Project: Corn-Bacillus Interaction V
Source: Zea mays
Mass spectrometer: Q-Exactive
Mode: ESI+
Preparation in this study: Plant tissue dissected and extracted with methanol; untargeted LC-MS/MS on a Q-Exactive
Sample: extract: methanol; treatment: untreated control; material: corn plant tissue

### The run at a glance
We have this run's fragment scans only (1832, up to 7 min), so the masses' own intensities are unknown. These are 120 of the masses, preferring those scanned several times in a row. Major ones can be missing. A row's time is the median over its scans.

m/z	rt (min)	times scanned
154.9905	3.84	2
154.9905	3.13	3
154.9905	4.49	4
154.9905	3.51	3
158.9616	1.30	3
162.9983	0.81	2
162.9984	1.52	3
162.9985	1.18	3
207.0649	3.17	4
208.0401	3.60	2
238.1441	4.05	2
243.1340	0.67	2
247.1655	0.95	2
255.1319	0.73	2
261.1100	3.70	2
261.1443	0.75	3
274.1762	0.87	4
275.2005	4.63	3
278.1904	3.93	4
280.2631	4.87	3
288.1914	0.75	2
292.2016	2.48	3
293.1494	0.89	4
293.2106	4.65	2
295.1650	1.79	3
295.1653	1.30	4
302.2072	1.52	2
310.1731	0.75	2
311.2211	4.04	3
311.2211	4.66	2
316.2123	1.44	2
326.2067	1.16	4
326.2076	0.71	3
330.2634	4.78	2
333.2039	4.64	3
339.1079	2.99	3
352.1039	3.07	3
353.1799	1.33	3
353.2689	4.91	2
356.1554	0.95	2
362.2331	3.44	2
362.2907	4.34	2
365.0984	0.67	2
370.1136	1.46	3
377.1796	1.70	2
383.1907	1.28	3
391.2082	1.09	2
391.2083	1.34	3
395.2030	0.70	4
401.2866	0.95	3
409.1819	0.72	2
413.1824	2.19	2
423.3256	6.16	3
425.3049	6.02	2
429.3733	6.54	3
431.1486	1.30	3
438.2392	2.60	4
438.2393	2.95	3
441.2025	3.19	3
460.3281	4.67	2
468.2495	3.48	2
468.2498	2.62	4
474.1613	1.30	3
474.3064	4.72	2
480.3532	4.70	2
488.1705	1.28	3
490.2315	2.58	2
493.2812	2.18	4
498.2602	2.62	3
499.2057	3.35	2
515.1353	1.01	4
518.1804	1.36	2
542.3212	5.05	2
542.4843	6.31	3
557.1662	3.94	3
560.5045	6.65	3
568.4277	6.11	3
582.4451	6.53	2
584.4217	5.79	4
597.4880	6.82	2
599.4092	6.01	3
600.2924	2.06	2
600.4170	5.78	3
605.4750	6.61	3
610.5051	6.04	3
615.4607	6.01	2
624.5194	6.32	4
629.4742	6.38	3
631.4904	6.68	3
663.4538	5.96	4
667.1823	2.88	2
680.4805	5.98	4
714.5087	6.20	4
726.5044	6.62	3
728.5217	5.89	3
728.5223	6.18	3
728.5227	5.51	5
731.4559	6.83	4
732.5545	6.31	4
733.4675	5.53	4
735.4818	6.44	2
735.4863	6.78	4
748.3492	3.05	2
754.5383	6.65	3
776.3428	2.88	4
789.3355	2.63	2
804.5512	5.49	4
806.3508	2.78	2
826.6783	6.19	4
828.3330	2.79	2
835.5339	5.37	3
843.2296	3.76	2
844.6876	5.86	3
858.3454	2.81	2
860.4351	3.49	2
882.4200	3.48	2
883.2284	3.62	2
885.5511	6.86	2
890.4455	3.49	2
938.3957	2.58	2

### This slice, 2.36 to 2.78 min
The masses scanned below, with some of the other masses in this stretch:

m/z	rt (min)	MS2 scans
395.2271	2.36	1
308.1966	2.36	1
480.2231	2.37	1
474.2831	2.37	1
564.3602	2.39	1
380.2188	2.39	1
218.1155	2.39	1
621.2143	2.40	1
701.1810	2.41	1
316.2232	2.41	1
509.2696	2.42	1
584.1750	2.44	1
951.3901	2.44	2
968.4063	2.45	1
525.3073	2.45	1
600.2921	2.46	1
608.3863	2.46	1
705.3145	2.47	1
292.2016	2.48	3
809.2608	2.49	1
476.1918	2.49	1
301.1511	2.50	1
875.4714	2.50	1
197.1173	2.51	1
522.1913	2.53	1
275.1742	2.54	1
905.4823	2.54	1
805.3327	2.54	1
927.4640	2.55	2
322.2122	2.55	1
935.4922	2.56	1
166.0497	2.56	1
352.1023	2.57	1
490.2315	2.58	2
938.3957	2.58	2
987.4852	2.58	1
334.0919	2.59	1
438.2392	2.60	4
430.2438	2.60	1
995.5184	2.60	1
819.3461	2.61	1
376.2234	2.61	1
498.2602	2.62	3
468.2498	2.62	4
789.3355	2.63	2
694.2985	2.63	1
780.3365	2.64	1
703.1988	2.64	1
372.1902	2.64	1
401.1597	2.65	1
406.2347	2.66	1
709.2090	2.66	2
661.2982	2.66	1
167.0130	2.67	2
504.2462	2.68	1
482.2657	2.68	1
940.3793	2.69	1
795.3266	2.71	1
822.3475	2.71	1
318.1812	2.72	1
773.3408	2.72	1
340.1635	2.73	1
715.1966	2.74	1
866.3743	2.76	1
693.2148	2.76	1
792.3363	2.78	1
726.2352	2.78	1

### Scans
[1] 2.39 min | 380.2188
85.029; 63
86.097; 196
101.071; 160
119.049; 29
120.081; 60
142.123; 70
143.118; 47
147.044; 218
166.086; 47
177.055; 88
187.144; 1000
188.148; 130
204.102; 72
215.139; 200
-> C19H30N3O5+; most likely C19H29N3O5 as [M+H]+. No structure assigned. Likely class: Polypeptides.
Peaks: 85.029 = C4H5O2+; 86.097 = C5H12N+; 101.071 = C4H9N2O+; 120.081 = C8H10N+; 142.123 = C8H16NO+; 143.118 = C7H15N2O+; 147.044 = C9H7O2+; 166.086 = C9H12NO2+; 177.055 = C10H9O3+; 187.144 = C9H19N2O2+; 204.102 = C12H14NO2+; 215.139 = C10H19N2O3+
Chance of each structure for C19H29N3O5 [M+H]+: Thr-Ile-Phe, CCC(C)C(NC(=O)C(N)C(C)O)C(=O)NC(Cc1ccccc1)C(=O)O 44%; Thr-Leu-Phe, CC(C)CC(NC(=O)C(N)C(C)O)C(=O)NC(Cc1ccccc1)C(=O)O 7%; other 49%

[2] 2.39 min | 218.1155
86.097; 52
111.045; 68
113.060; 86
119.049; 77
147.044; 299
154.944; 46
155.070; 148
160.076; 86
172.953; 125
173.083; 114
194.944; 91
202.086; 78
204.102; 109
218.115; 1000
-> Tentative composition C11H17NNaO2+. This scan alone may not settle the call.

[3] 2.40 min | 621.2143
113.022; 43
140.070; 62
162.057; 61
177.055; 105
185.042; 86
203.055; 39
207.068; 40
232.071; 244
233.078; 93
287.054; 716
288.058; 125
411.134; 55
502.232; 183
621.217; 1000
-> C28H38NaO14+; most likely C28H38O14 as [M+Na]+. No structure assigned.
Peaks: 113.022 = C3H6NaO3+; 177.055 = C10H9O3+; 185.042 = C6H10NaO5+; 203.055 = C8H11O6+; 232.071 = C11H13NaO4+•; 233.078 = C11H14NaO4+; 621.217 = C28H38NaO14+ precursor
Chance of each structure for C28H38O14 [M+Na]+: COc1cc(C(O)C(COC2OC(CO)C(O)C(O)C2O)Oc2c(OC)cc(CC=CO)cc2OC)cc(OC)c1O 10%; COc1cc(C(OC2OC(CO)C(O)C(O)C2O)C(CO)Oc2c(OC)cc(C=CCO)cc2OC)cc(OC)c1O 9%; COc1cc(C=CCO)cc(OC)c1OC(CO)C(O)c1cc(OC)c(OC2OC(CO)C(O)C(O)C2O)c(OC)c1 4%; other 77%

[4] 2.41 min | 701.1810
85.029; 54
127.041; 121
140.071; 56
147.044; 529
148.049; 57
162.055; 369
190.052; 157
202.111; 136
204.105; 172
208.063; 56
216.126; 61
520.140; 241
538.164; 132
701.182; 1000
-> Small ions: 85.029 C4H5O2+. Tentative formulas, best first: C43H24F3N4O3+ 0.25.

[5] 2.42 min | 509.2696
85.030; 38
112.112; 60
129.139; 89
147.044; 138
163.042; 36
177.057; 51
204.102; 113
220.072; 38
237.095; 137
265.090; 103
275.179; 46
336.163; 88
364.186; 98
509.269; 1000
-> Small ions: 129.139 C7H17N2+, 112.112 C7H14N+. Tentative formulas, best first: C26H41N2O6S+ 0.11.

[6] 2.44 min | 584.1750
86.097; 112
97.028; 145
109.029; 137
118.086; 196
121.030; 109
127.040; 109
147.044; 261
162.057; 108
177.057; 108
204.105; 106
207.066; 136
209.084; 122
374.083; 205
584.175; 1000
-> Small ions: 118.086 C5H12NO2+, 86.097 C5H12N+.

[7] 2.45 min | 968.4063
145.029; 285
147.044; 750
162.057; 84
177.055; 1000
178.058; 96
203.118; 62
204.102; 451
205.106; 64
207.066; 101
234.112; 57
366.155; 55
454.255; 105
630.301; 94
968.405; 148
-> Tentative composition C48H62N3O18+.
Peaks: 145.029 = C9H5O2+; 147.044 = C9H7O2+; 177.055 = C10H9O3+; 203.118 = C12H15N2O+; 204.102 = C12H14NO2+; 207.066 = C11H11O4+; 234.112 = C13H16NO3+; 366.155 = C18H24NO7+; 968.405 = C48H62N3O18+ precursor

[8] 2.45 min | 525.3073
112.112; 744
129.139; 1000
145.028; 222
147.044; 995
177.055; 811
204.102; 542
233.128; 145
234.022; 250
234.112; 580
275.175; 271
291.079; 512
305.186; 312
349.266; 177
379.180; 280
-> Small ions: 129.139 C7H17N2+, 112.112 C7H14N+.

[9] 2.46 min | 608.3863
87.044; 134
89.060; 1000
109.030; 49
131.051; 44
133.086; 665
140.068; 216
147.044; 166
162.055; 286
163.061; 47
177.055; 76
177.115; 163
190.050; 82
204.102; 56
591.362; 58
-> Tentative composition C26H58NO14+. This scan alone may not settle the call.
Peaks: 87.044 = C4H7O2+; 89.060 = C4H9O2+; 133.086 = C6H13O3+; 147.044 = C9H7O2+; 162.055 = C9H8NO2+; 177.055 = C10H9O3+; 177.115 = C11H15NO+•; 190.050 = C10H8NO3+; 204.102 = C12H14NO2+; 591.362 = C26H55O14+

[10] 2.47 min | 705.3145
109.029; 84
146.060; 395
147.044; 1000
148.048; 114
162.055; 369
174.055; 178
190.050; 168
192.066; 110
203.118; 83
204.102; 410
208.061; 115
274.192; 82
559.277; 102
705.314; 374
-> Tentative formulas, best first: C38H49N4O5S2+ 0.87. Top candidate: [M+H]+ of C38H48N4O5S2. Assuming C38H49N4O5S2+: fragment formulas: 274.192 C16H24N3O+, 208.061 C10H10NO4+, 204.102 C12H14NO2+, 203.118 C12H15N2O+, 192.066 C10H10NO3+, 190.050 C10H8NO3+, 174.055 C10H8NO2+, 162.055 C9H8NO2+, 147.044 C9H7O2+, 146.060 C9H8NO+, 109.029 C6H5O2+.

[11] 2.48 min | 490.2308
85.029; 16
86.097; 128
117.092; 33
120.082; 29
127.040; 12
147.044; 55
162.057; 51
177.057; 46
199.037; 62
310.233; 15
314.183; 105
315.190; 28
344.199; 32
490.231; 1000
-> C26H33N3NaO5+; most likely C26H33N3O5 as [M+Na]+. No structure assigned.
Peaks: 85.029 = C4H5O2+; 86.097 = C5H12N+; 120.082 = C8H10N+; 127.040 = C6H7O3+; 147.044 = C9H7O2+; 177.057 = C13H7N+•; 199.037 = C10H8NaO3+; 314.183 = C16H25N3NaO2+; 490.231 = C26H33N3NaO5+ precursor
Chance of each structure for C26H33N3O5 [M+Na]+: COc1cc(C=CC(=O)N(CCCCN)CCCNC(=O)C=Cc2ccc(O)cc2)ccc1O 8%; COc1cc(C=CC(=O)N(CCCN)CCCCNC(=O)C=Cc2ccc(O)cc2)ccc1O 6%; COc1cc(C=CC(=O)N(CCCCNCCCN)C(=O)C=Cc2ccc(O)cc2)ccc1O (in silico) 5%; COc1cc(C=CC(=O)NCCCCN(CCCN)C(=O)C=Cc2ccc(O)cc2)ccc1O 4%; COc1cc(C=CC(=O)NCCCN(CCCCN)C(=O)C=Cc2ccc(O)cc2)ccc1O 4%; other 73%

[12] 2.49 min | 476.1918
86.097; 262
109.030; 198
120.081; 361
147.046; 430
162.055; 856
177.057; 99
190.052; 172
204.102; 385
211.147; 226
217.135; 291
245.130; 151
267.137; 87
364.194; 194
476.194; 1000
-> C24H30NO9+; most likely C24H29NO9 as [M+H]+. No structure assigned. Likely class: Organooxygen compounds. This scan alone may not settle the call.
Peaks: 86.097 = C5H12N+; 120.081 = C8H10N+; 162.055 = C9H8NO2+; 177.057 = C13H7N+•; 204.102 = C12H14NO2+; 211.147 = C16H19+; 267.137 = C18H19O2+; 476.194 = C24H30NO9+ precursor
Chance of each structure for C24H29NO9 [M+H]+: COc1cc(C=CC(=O)NCCc2ccc(O)cc2)ccc1OC1OC(CO)C(O)C(O)C1O 43%; N-feruloyl tyramine-4-O-glucoside, COc1cc(C=CC(=O)NCCc2ccc(OC3OC(CO)C(O)C(O)C3O)cc2)ccc1O 27%; other 30%

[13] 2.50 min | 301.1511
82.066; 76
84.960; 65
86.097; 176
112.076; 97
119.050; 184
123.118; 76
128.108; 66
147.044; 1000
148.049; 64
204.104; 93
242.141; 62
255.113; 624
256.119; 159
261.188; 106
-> Small ions: 112.076 C6H10NO+, 86.097 C5H12N+, 82.066 C5H8N+.

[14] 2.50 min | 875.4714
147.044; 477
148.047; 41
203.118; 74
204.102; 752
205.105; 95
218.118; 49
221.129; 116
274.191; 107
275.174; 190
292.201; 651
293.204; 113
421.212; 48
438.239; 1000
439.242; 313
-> Tentative composition C50H63N6O8+.
Peaks: 147.044 = C9H7O2+; 203.118 = C12H15N2O+; 204.102 = C12H14NO2+; 218.118 = C13H16NO2+; 221.129 = C12H17N2O2+; 274.191 = C16H24N3O+; 292.201 = C16H26N3O2+; 438.239 = C25H32N3O4+

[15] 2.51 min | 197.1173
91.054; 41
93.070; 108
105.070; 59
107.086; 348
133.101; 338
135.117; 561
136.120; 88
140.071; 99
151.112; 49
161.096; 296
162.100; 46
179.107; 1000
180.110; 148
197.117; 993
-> Putatively Loliolide (C11H16O3, [M+H]+): CC1(C)CC(O)CC2(C)OC(=O)C=C12. (Benzofurans).
Peaks: 91.054 = C7H7+; 93.070 = C7H9+; 105.070 = C8H9+; 107.086 = C8H11+; 133.101 = C10H13+; 135.117 = C10H15+; 151.112 = C10H15O+; 161.096 = C11H13O+; 179.107 = C11H15O2+; 197.117 = C11H17O3+ precursor

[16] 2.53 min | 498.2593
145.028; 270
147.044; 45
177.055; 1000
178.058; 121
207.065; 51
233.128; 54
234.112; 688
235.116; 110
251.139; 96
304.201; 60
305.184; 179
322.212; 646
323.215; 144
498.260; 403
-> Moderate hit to Di-feruloyl-spermidine, COc1cc(C=CC(=O)NCCCCNCCCNC(=O)C=Cc2ccc(O)c(OC)c2)ccc1O; C27H35N3O6 as [M+H]+. The formula is firmer than the structure.
Peaks: 145.028 = C9H5O2+; 177.055 = C10H9O3+; 234.112 = C13H16NO3+; 305.184 = C17H25N2O3+; 322.212 = C17H28N3O3+; 498.260 = C27H36N3O6+ precursor

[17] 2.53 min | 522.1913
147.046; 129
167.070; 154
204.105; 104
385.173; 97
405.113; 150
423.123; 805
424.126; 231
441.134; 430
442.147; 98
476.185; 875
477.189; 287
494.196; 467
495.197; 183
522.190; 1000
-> Precursor loses CO to 494.196, CH2O2 to 476.185.

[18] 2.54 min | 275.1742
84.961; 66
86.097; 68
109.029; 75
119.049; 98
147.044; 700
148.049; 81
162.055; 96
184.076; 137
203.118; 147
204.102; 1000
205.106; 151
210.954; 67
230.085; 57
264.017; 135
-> Small ions: 109.029 C6H5O2+, 86.097 C5H12N+. Tentative formulas, best first: C16H23N2O2+ 0.21.

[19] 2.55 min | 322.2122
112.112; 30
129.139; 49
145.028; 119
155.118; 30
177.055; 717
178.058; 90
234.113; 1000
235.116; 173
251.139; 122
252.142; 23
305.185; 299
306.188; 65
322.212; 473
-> Ion formula C17H28N3O3+; adduct and structure open.
Peaks: 129.139 = C7H17N2+; 145.028 = C9H5O2+; 177.055 = C10H9O3+; 234.113 = C13H16NO3+; 251.139 = C13H19N2O3+; 305.185 = C17H25N2O3+; 322.212 = C17H28N3O3+ precursor

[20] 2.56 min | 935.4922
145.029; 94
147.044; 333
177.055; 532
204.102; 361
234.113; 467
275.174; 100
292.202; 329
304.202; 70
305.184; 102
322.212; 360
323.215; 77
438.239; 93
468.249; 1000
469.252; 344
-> Comes out with scan 11, and together they fit one molecule, C26H33N3O5, as [M+Na]+ there and [2M+H]+ here. Tentatively COc1cc(C=CC(=O)NCCCCN(CCCN)C(=O)C=Cc2ccc(O)cc2)ccc1O or a related isomer (C26H33N3O5, [2M+H]+). This ion alone may not settle the call.
Peaks: 145.029 = C9H5O2+; 147.044 = C9H7O2+; 177.055 = C10H9O3+; 204.102 = C12H14NO2+; 234.113 = C13H16NO3+; 275.174 = C16H23N2O2+; 292.202 = C16H26N3O2+; 304.202 = C17H26N3O2+; 322.212 = C17H28N3O3+; 438.239 = C25H32N3O4+; 468.249 = C26H34N3O5+

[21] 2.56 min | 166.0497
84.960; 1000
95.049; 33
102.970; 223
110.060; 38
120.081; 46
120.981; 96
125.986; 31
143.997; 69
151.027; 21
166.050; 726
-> Likely calcium adduct ion: CaC2H12N3O3+.

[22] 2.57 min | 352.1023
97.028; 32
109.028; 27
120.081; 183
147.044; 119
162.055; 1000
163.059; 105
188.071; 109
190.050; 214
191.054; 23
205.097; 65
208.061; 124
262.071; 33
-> Ion formula C16H18NO8+; adduct and structure open. This scan alone may not settle the call.
Peaks: 120.081 = C8H10N+; 147.044 = C9H7O2+; 162.055 = C9H8NO2+; 188.071 = C11H10NO2+; 190.050 = C10H8NO3+; 208.061 = C10H10NO4+

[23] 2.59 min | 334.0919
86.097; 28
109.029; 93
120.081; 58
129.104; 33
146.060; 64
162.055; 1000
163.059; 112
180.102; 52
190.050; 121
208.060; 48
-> Tentative composition C16H16NO7+.
Peaks: 109.029 = C6H5O2+; 120.081 = C8H10N+; 146.060 = C9H8NO+; 162.055 = C9H8NO2+; 190.050 = C10H8NO3+; 208.060 = C10H10NO4+

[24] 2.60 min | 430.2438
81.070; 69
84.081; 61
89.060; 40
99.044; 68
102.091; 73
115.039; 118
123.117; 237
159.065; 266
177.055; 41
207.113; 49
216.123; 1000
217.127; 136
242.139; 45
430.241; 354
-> Likely COC(=O)CCC(=O)OCCN1C(C)(C)CC(OC(=O)CCC(=O)OC)CC1(C)C (C21H35NO8, [M+H]+). Likely class: Carboxylic acids and derivatives.
Peaks: 81.070 = C6H9+; 84.081 = C5H10N+ tetrahydropyridinium (piperidine type); 89.060 = C4H9O2+; 99.044 = C5H7O2+; 102.091 = C5H12NO+; 115.039 = C5H7O3+; 123.117 = C9H15+; 159.065 = C7H11O4+; 177.055 = C10H9O3+; 216.123 = C10H18NO4+; 242.139 = C12H20NO4+; 430.241 = C21H36NO8+ precursor
Chance of each structure for C21H35NO8 [M+H]+: COC(=O)CCC(=O)OCCN1C(C)(C)CC(OC(=O)CCC(=O)OC)CC1(C)C 77%; other 23%

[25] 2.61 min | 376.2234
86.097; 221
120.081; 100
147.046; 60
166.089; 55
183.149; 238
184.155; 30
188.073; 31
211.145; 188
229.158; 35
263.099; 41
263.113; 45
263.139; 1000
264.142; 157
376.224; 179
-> C20H30N3O4+; most likely C20H29N3O4 as [M+H]+. No structure assigned.
Peaks: 86.097 = C5H12N+; 120.081 = C8H10N+; 183.149 = C10H19N2O+; 211.145 = C11H19N2O2+; 263.139 = C14H19N2O3+; 376.224 = C20H30N3O4+ precursor

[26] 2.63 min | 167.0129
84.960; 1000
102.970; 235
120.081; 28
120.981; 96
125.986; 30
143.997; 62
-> Likely calcium adduct ion: CaC5H7N2O2+.

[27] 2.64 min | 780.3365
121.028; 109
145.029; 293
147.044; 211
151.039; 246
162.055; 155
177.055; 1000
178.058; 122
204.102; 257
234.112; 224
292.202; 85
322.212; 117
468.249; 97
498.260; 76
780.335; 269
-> Tentative composition C40H50N3O13+.
Peaks: 121.028 = C7H5O2+; 145.029 = C9H5O2+; 147.044 = C9H7O2+; 151.039 = C8H7O3+; 162.055 = C9H8NO2+; 177.055 = C10H9O3+; 204.102 = C12H14NO2+; 234.112 = C13H16NO3+; 292.202 = C16H26N3O2+; 322.212 = C17H28N3O3+; 468.249 = C26H34N3O5+; 498.260 = C27H36N3O6+; 780.335 = C40H50N3O13+ precursor

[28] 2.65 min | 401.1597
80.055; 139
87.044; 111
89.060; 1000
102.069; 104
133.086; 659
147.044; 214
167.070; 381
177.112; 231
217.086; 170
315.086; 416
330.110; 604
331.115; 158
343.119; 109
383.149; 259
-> Likely calcium adduct ion: CaC16H29N2O7+.

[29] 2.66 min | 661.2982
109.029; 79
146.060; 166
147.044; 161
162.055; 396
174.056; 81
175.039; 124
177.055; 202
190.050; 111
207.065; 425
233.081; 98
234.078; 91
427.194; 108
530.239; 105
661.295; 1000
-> Small ions: 109.029 C6H5O2+.

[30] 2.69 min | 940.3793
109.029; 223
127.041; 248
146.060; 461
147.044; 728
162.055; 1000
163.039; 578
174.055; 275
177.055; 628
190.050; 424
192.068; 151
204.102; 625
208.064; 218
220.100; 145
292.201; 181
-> No confident match or formula.

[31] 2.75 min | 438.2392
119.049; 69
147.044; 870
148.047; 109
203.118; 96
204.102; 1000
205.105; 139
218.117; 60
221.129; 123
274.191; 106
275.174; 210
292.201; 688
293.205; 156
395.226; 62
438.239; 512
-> Level 2: Dicoumaroyl Spermidine | C25H31N3O4 | [M+H]+ | O=C(C=Cc1ccc(O)cc1)NCCCCNCCCNC(=O)C=Cc1ccc(O)cc1. Belongs to Benzene and substituted derivatives.
Peaks: 119.049 = C8H7O+; 147.044 = C9H7O2+ coumaroyl acylium; 203.118 = C12H15N2O+; 204.102 = C12H14NO2+; 221.129 = C12H17N2O2+; 274.191 = C16H24N3O+; 275.174 = C16H23N2O2+; 292.201 = C16H26N3O2+; 438.239 = C25H32N3O4+ precursor

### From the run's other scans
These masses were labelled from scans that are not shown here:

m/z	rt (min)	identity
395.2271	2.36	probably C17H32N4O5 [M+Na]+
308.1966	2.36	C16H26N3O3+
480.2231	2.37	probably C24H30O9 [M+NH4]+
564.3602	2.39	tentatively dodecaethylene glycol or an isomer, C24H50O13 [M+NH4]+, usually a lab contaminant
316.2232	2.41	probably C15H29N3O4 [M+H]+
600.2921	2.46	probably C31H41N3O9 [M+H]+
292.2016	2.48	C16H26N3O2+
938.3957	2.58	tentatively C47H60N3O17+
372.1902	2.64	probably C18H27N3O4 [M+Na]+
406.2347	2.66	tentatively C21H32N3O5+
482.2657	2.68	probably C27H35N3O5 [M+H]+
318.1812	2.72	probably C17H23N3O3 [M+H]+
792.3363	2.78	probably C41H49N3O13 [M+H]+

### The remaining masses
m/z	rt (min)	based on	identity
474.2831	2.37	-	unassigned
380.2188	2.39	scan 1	probably C19H29N3O5 [M+H]+
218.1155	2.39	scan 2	tentatively C11H17NNaO2+
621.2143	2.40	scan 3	probably C28H38O14 [M+Na]+
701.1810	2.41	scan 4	unassigned
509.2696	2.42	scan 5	unassigned
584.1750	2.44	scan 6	unassigned
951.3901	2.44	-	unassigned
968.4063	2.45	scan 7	tentatively C48H62N3O18+
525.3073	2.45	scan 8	unassigned
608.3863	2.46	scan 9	tentatively C26H58NO14+
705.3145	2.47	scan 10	unassigned
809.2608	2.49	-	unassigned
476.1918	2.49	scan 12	probably C24H29NO9 [M+H]+
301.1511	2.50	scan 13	unassigned
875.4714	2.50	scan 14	tentatively C50H63N6O8+
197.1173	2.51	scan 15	putatively Loliolide, C11H16O3 [M+H]+
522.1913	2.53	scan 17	unassigned
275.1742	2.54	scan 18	unassigned
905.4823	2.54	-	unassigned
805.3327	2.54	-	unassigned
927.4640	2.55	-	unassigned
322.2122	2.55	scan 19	C17H28N3O3+
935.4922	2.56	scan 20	tentatively COc1cc(C=CC(=O)NCCCCN(CCCN)C(=O)C=Cc2ccc(O)cc2)ccc1O or an isomer, C26H33N3O5 [2M+H]+
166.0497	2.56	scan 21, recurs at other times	probably a calcium adduct ion (perhaps background, or a peak's tail)
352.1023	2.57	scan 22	probably C16H18NO8+
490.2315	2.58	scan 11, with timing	probably [M+Na]+ of the molecule that gives 935.4922 (C26H33N3O5)
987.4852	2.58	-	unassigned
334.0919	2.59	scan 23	tentatively C16H16NO7+
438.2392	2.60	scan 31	putatively Dicoumaroyl Spermidine, C25H31N3O4 [M+H]+
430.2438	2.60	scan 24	likely COC(=O)CCC(=O)OCCN1C(C)(C)CC(OC(=O)CCC(=O)OC)CC1(C)C, C21H35NO8 [M+H]+, usually a lab contaminant
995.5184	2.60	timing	probably [2M+H]+ of the molecule that gives 498.2602 (tentatively Di-feruloyl-spermidine or an isomer)
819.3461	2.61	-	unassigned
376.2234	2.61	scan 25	probably C20H29N3O4 [M+H]+
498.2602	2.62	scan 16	tentatively Di-feruloyl-spermidine or an isomer, C27H35N3O6 [M+H]+
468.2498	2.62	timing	probably [M+H]+ of the molecule that gives 935.4922 (C26H33N3O5)
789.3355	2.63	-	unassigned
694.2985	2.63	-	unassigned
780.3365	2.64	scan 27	tentatively C40H50N3O13+
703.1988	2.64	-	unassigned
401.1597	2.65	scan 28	probably a calcium adduct ion
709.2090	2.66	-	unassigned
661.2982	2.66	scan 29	unassigned
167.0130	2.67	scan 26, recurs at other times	probably a calcium adduct ion (perhaps background, or a peak's tail)
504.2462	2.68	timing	probably [M+Na]+ of the molecule that gives 482.2657 (C27H35N3O5)
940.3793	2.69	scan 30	unassigned
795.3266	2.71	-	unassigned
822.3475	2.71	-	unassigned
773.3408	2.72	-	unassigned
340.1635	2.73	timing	probably [M+Na]+ of the molecule that gives 318.1812 (C17H23N3O3)
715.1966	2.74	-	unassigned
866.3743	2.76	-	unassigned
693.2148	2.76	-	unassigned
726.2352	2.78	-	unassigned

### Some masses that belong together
- At 2.56 min, 3 masses probably come from one molecule, tentatively COc1cc(C=CC(=O)NCCCCN(CCCN)C(=O)C=Cc2ccc(O)cc2)ccc1O or an isomer (C26H33N3O5): 935.4922 [2M+H]+, 468.2498 [M+H]+ and 490.2315 [M+Na]+.
- At 2.62 min, 2 masses probably come from one molecule, tentatively Di-feruloyl-spermidine or an isomer (C27H35N3O6): 498.2602 [M+H]+ and 995.5184 [2M+H]+.
- At 2.68 min, 2 masses probably come from one molecule, C27H35N3O5: 482.2657 [M+H]+ and 504.2462 [M+Na]+.
- At 2.72 min, 2 masses probably come from one molecule, C17H23N3O3: 318.1812 [M+H]+ and 340.1635 [M+Na]+.